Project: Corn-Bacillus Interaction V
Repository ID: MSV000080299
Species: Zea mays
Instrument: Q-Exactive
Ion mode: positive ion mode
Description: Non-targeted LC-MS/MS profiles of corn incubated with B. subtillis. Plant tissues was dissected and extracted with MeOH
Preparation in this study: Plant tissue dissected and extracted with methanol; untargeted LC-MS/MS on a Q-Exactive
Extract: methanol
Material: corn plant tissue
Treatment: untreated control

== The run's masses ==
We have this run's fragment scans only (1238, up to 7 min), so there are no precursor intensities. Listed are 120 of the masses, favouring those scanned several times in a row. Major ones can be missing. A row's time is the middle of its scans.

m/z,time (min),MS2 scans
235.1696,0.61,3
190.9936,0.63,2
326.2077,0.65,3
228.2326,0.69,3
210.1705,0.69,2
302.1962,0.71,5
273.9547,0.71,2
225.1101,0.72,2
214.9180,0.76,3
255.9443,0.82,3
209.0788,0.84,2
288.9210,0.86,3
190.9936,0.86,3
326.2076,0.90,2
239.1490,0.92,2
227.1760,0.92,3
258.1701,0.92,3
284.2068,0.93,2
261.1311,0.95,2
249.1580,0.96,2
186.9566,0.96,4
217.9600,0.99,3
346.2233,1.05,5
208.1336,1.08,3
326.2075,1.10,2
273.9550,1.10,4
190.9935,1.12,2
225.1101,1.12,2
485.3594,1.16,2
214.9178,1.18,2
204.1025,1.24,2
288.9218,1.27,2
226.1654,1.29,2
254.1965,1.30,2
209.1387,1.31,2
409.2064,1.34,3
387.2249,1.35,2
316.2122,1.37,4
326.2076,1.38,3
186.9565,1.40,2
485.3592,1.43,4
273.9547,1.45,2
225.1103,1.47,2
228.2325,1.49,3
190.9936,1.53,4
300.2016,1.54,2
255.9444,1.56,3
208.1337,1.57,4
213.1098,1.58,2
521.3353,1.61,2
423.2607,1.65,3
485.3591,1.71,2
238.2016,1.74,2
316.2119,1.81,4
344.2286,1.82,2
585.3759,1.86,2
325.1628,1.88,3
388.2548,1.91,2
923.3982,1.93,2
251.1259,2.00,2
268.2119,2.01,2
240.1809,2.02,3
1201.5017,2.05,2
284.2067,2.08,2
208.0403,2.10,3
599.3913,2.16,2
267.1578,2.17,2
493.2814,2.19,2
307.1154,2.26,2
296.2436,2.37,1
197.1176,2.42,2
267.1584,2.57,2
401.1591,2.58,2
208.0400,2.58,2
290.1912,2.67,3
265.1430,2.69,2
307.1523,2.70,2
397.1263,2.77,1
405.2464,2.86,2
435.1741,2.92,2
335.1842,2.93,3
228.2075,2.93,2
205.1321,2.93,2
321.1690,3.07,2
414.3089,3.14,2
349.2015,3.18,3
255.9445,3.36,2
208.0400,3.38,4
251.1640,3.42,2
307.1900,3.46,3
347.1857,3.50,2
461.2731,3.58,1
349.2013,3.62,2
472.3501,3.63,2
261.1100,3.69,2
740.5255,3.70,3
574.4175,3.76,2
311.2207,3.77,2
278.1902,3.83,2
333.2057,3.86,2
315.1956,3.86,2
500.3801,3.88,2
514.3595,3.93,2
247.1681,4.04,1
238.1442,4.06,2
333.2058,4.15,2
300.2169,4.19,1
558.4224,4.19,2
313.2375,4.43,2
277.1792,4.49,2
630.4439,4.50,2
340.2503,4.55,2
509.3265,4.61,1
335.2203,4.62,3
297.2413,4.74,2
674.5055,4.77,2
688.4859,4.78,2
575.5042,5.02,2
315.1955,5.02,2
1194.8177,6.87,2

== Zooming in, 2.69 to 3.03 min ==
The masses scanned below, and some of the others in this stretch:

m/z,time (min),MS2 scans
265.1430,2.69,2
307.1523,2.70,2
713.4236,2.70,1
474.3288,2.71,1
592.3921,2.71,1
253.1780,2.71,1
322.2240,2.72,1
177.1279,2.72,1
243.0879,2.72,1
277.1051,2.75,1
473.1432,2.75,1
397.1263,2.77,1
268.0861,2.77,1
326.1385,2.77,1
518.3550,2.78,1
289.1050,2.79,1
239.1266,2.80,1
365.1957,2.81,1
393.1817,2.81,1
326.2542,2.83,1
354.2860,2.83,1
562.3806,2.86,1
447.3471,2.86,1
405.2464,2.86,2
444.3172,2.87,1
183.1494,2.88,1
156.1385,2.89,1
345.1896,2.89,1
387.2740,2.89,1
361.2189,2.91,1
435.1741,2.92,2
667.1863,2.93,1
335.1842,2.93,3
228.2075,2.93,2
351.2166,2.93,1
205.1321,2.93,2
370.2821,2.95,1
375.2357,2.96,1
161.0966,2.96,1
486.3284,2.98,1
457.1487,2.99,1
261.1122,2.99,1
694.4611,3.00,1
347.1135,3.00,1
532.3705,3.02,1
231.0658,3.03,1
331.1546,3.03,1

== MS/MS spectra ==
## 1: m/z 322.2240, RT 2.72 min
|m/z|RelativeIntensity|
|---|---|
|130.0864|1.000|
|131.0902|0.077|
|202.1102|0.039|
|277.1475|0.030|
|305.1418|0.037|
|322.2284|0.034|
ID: Candidate ion formulas, none certain: C15H32NO6+ 0.20. By mass alone: 130.0864 C6H12NO2+.

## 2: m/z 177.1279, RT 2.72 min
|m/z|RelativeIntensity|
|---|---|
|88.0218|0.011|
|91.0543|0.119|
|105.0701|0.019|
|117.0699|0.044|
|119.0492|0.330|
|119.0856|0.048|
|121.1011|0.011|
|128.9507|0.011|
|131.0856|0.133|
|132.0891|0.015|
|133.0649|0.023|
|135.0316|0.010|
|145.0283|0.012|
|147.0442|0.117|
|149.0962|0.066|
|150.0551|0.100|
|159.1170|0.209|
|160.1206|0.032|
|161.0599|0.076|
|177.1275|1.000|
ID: The ion is C12H17O+.
Peaks:
91.0543 = C7H7+ loss of C5H10O
105.0701 = C8H9+ loss of C4H8O
117.0699 = C9H9+ loss of C3H8O
119.0492 = C8H7O+ loss of C4H10
119.0856 = C9H11+ loss of C3H6O
131.0856 = C10H11+ loss of C2H6O
133.0649 = C9H9O+ loss of C3H8
149.0962 = C10H13O+ loss of C2H4
159.1170 = C12H15+ loss of H2O
177.1275 = C12H17O+ (precursor)

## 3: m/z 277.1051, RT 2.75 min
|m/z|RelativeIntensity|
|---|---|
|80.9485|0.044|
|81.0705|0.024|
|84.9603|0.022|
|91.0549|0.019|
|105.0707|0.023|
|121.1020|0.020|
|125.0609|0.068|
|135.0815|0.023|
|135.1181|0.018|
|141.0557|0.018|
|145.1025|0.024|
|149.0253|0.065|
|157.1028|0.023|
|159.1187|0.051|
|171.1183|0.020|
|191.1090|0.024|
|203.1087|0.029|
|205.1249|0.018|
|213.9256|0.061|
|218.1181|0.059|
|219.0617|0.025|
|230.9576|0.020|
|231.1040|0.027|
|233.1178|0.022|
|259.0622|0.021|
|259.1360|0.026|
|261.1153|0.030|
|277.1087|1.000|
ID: By mass alone: 121.1020 C9H13+, 105.0707 C8H9+, 91.0549 C7H7+, 81.0705 C6H9+. Often a marker: 91.0549 (benzyl or tropylium); isomers are possible.

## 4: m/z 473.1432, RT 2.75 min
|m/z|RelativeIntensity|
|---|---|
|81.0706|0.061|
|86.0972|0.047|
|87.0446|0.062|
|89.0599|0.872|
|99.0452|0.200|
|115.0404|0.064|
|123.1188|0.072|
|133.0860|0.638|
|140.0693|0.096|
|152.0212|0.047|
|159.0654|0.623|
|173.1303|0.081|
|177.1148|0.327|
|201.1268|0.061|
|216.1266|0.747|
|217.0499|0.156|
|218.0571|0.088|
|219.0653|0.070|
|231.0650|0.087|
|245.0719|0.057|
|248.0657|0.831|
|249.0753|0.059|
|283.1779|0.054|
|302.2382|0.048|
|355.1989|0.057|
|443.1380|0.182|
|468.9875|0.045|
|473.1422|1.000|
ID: Tentative composition C22H26NaO10+.
Peaks:
81.0706 = C6H9+
87.0446 = C4H7O2+
89.0599 = C4H9O2+
133.0860 = C6H13O3+
159.0654 = C7H11O4+
201.1268 = C14H17O+
217.0499 = C12H9O4+
218.0571 = C12H10O4+•
219.0653 = C12H11O4+
231.0650 = C13H11O4+
248.0657 = C11H13NaO5+•
249.0753 = C13H13O5+
473.1422 = C22H26NaO10+ (precursor)

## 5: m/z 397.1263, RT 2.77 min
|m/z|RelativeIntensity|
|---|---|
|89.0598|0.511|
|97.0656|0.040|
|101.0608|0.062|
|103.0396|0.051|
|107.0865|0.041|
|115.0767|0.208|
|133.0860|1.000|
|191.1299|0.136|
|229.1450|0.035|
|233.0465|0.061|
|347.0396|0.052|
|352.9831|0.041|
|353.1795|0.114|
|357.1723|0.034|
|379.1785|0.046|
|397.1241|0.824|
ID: Tentative composition C20H22NaO7+. This ion alone may not settle the call.
Peaks:
89.0598 = C4H9O2+
97.0656 = C6H9O+
101.0608 = C5H9O2+
103.0396 = C4H7O3+
107.0865 = C8H11+
133.0860 = C6H13O3+
397.1241 = C20H22NaO7+ (precursor)

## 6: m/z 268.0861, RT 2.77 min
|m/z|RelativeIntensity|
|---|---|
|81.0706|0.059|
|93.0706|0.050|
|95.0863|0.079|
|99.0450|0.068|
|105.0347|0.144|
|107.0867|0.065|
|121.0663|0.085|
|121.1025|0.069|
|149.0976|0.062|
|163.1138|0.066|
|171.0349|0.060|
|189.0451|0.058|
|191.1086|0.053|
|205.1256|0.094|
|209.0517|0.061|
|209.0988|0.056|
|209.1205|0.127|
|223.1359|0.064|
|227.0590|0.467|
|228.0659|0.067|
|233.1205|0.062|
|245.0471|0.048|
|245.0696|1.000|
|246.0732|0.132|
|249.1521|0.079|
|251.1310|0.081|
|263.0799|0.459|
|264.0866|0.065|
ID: Likely metal adduct ion.

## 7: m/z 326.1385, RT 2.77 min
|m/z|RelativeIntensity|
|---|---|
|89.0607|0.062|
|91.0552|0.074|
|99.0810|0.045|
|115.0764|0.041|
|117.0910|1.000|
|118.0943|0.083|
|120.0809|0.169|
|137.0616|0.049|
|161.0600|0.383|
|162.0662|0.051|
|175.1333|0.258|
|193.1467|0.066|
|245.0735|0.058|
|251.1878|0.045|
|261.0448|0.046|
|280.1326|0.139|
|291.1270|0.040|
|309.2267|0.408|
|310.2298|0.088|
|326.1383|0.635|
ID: Ion C19H20NO4+, likely [M+H]+ of C19H19NO4; structure open.
Peaks:
91.0552 = C7H7+
99.0810 = C6H11O+
115.0764 = C6H11O2+
117.0910 = C6H13O2+
120.0809 = C8H10N+
161.0600 = C10H9O2+
280.1326 = C18H18NO2+ loss of CH2O2
326.1383 = C19H20NO4+ (precursor)

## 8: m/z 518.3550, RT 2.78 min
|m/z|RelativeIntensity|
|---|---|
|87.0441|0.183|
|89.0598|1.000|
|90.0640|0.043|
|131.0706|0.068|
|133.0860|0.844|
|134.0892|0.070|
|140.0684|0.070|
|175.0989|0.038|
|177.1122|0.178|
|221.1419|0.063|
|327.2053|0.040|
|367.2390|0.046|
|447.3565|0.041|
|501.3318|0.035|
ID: Ion C23H52NO11+, likely [M+NH4]+ of C23H48O11; structure open.
Peaks:
87.0441 = C4H7O2+
89.0598 = C4H9O2+
131.0706 = C6H11O3+
133.0860 = C6H13O3+
177.1122 = C8H17O4+

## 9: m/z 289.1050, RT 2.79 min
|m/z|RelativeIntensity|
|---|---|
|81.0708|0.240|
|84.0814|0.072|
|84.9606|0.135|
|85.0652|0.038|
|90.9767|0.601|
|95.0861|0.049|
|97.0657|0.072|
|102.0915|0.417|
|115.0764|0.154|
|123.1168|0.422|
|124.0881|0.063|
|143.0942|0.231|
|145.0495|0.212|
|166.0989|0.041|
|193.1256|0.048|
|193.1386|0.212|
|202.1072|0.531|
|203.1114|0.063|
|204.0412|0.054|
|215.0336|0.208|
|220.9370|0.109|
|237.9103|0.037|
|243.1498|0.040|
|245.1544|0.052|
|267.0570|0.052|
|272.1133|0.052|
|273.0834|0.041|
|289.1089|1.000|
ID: By mass alone: 123.1168 C9H15+, 102.0915 C5H12NO+, 97.0657 C6H9O+, 95.0861 C7H11+, 85.0652 C5H9O+, 84.0814 C5H10N+, 81.0708 C6H9+.

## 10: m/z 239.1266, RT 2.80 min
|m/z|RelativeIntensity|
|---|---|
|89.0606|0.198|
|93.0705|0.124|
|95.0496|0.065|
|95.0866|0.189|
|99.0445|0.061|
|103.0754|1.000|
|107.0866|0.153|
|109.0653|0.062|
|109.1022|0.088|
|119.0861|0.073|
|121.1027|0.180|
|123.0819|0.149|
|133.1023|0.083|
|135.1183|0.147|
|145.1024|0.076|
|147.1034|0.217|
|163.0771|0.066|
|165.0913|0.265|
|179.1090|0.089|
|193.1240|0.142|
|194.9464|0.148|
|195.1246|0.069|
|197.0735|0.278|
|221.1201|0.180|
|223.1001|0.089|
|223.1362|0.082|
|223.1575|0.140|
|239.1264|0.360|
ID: The ion is C13H19O4+. This scan alone may not settle the call.
Peaks:
89.0606 = C4H9O2+
93.0705 = C7H9+
95.0496 = C6H7O+
95.0866 = C7H11+
99.0445 = C5H7O2+
103.0754 = C5H11O2+
109.0653 = C7H9O+
109.1022 = C8H13+
119.0861 = C9H11+
133.1023 = C10H13+
165.0913 = C10H13O2+ loss of C3H6O2
239.1264 = C13H19O4+ (precursor)

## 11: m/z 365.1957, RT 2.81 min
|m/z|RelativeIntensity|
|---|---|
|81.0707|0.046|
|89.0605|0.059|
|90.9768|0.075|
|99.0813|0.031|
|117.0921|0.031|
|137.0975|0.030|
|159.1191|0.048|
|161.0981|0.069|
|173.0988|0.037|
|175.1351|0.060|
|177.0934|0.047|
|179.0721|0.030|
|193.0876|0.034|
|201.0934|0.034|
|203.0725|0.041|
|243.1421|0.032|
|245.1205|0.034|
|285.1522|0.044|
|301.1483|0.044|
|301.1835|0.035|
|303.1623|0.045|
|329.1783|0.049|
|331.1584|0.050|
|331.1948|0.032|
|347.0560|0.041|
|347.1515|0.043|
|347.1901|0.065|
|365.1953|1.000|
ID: Tentative composition C20H29O6+.

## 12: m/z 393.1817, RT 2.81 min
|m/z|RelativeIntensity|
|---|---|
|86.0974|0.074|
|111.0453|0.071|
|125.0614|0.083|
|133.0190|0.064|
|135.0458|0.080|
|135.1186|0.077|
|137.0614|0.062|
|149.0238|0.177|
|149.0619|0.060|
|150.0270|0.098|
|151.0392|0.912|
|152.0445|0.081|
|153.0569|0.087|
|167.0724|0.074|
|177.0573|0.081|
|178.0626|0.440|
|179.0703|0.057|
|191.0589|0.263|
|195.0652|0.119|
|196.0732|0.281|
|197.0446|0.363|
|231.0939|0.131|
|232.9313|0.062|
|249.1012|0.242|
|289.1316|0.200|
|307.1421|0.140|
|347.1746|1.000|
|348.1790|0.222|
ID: Losses from the precursor: CH2O2 to 347.1746.

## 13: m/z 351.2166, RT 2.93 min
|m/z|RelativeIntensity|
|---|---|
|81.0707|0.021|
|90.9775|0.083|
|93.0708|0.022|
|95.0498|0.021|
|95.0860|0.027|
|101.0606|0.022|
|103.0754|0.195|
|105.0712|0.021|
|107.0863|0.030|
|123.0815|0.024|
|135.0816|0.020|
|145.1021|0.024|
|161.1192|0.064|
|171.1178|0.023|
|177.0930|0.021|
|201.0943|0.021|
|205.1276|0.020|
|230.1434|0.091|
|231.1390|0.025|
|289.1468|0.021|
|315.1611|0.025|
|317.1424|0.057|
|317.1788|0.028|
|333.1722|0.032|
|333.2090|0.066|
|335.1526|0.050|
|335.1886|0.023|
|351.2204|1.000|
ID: By mass alone: 171.1178 C13H15+, 145.1021 C11H13+, 107.0863 C8H11+, 101.0606 C5H9O2+, 95.0860 C7H11+, 95.0498 C6H7O+, 93.0708 C7H9+, 81.0707 C6H9+.

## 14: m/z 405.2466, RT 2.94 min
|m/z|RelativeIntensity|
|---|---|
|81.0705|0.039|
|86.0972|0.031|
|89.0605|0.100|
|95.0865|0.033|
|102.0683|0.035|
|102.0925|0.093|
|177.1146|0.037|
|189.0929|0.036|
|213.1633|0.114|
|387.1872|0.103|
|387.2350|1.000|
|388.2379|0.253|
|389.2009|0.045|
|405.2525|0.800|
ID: Losses from the precursor: H2O to 387.2350. By mass alone: 89.0605 C4H9O2+.

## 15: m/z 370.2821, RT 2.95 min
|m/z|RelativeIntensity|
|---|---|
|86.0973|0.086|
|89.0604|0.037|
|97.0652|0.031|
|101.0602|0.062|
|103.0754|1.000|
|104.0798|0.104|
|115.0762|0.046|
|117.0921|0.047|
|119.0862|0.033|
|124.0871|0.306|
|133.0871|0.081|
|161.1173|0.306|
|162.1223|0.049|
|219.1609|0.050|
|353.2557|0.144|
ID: Ion C17H40NO7+, likely [M+NH4]+ of C17H36O7; structure open. This scan alone may not settle the call.
Peaks:
101.0602 = C5H9O2+
103.0754 = C5H11O2+
115.0762 = C6H11O2+
117.0921 = C6H13O2+
161.1173 = C8H17O3+

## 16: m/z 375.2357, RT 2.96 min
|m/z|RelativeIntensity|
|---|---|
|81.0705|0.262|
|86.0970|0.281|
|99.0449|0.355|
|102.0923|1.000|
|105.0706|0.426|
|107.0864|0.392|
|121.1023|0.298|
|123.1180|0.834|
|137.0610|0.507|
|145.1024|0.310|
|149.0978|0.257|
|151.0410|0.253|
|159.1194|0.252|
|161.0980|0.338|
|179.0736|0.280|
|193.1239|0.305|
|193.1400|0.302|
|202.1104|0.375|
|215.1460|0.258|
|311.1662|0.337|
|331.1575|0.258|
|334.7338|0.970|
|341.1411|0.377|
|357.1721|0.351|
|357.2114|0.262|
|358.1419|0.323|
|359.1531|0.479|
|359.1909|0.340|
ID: By mass alone: 107.0864 C8H11+, 105.0706 C8H9+, 99.0449 C5H7O2+, 86.0970 C5H12N+, 81.0705 C6H9+. Often a marker: 86.0970 (leucine or isoleucine immonium); isomers are possible.

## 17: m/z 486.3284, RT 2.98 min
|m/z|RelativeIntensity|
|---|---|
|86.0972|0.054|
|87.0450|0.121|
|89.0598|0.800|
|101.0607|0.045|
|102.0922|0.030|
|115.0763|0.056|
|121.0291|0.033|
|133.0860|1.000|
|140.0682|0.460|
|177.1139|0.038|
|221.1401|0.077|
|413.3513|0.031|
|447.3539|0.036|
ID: By mass alone: 115.0763 C6H11O2+, 89.0598 C4H9O2+, 86.0972 C5H12N+. Often a marker: 89.0598 (polyethylene glycol unit); isomers are possible.

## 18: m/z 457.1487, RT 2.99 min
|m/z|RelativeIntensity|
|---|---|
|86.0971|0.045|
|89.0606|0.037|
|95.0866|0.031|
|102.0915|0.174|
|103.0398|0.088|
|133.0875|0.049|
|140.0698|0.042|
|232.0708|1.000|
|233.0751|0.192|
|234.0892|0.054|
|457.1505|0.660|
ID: By mass alone: 103.0398 C4H7O3+, 102.0915 C5H12NO+.

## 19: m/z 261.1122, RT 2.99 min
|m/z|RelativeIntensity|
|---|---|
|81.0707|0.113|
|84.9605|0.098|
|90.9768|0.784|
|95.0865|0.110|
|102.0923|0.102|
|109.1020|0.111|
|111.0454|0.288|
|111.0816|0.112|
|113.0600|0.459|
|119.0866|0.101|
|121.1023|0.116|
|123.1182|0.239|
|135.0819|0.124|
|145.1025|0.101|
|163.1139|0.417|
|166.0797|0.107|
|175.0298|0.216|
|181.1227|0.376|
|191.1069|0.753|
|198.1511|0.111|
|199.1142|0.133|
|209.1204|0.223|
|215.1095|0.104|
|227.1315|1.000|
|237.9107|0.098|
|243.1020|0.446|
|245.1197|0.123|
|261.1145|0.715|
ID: Losses from the precursor: H2O to 243.1020. By mass alone: 113.0600 C6H9O2+, 109.1020 C8H13+, 102.0923 C5H12NO+, 95.0865 C7H11+, 81.0707 C6H9+.

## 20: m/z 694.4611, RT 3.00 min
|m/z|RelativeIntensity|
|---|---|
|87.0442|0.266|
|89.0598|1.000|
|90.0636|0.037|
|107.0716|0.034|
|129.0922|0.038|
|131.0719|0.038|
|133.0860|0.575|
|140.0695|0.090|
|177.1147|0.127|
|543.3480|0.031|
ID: Ion C31H68NO15+, likely [M+NH4]+ of C31H64O15; structure open. Likely class: Organooxygen compounds.
Peaks:
87.0442 = C4H7O2+
89.0598 = C4H9O2+
133.0860 = C6H13O3+
177.1147 = C11H15NO+•

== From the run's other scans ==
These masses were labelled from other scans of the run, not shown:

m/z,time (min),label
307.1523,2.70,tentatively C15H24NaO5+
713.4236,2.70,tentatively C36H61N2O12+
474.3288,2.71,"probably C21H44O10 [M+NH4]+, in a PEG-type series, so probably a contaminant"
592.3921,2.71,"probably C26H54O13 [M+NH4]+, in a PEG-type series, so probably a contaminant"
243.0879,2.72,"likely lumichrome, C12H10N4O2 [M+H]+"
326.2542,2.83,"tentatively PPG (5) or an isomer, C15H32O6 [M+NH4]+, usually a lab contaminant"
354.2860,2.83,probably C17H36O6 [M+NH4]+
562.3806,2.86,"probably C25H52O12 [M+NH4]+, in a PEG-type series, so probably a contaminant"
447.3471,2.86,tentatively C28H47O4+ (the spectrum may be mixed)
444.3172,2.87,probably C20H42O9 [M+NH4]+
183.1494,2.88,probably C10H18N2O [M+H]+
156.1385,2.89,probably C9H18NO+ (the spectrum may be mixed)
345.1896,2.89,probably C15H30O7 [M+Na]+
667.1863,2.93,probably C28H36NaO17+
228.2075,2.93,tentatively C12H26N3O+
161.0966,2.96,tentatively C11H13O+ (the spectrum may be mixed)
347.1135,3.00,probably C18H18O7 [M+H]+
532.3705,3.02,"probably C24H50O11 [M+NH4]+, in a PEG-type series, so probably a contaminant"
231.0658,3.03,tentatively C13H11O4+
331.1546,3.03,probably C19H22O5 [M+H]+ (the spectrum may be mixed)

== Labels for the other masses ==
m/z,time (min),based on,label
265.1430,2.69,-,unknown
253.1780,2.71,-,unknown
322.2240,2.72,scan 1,unknown
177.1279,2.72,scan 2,C12H17O+
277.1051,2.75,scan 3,unknown
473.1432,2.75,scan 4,tentatively C22H26NaO10+
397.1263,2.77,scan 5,tentatively C20H22NaO7+
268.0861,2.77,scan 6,probably a metal adduct ion
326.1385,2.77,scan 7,probably C19H19NO4 [M+H]+
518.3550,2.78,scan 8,"probably C23H48O11 [M+NH4]+, in a PEG-type series, so probably a contaminant"
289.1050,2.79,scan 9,unknown
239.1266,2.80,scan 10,probably C13H19O4+
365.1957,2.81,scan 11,tentatively C20H29O6+
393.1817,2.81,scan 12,unknown
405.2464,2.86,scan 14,unknown
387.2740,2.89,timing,probably [2M+Na]+ of the molecule that gives 183.1494 (C10H18N2O)
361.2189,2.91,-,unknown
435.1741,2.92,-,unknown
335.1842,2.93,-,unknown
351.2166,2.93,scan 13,unknown
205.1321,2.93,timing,probably [M+Na]+ of the molecule that gives 183.1494 (C10H18N2O)
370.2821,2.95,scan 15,"probably C17H36O7 [M+NH4]+, in a PEG-type series, so probably a contaminant"
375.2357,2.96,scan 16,unknown
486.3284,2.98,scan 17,unknown
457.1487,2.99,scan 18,unknown
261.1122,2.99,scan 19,unknown
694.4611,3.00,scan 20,"probably C31H64O15 [M+NH4]+, in a PEG-type series, so probably a contaminant"

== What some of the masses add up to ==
- At 2.88 min, 3 masses probably come from one molecule, C10H18N2O: 183.1494 [M+H]+, 205.1321 [M+Na]+ and 387.2740 [2M+Na]+.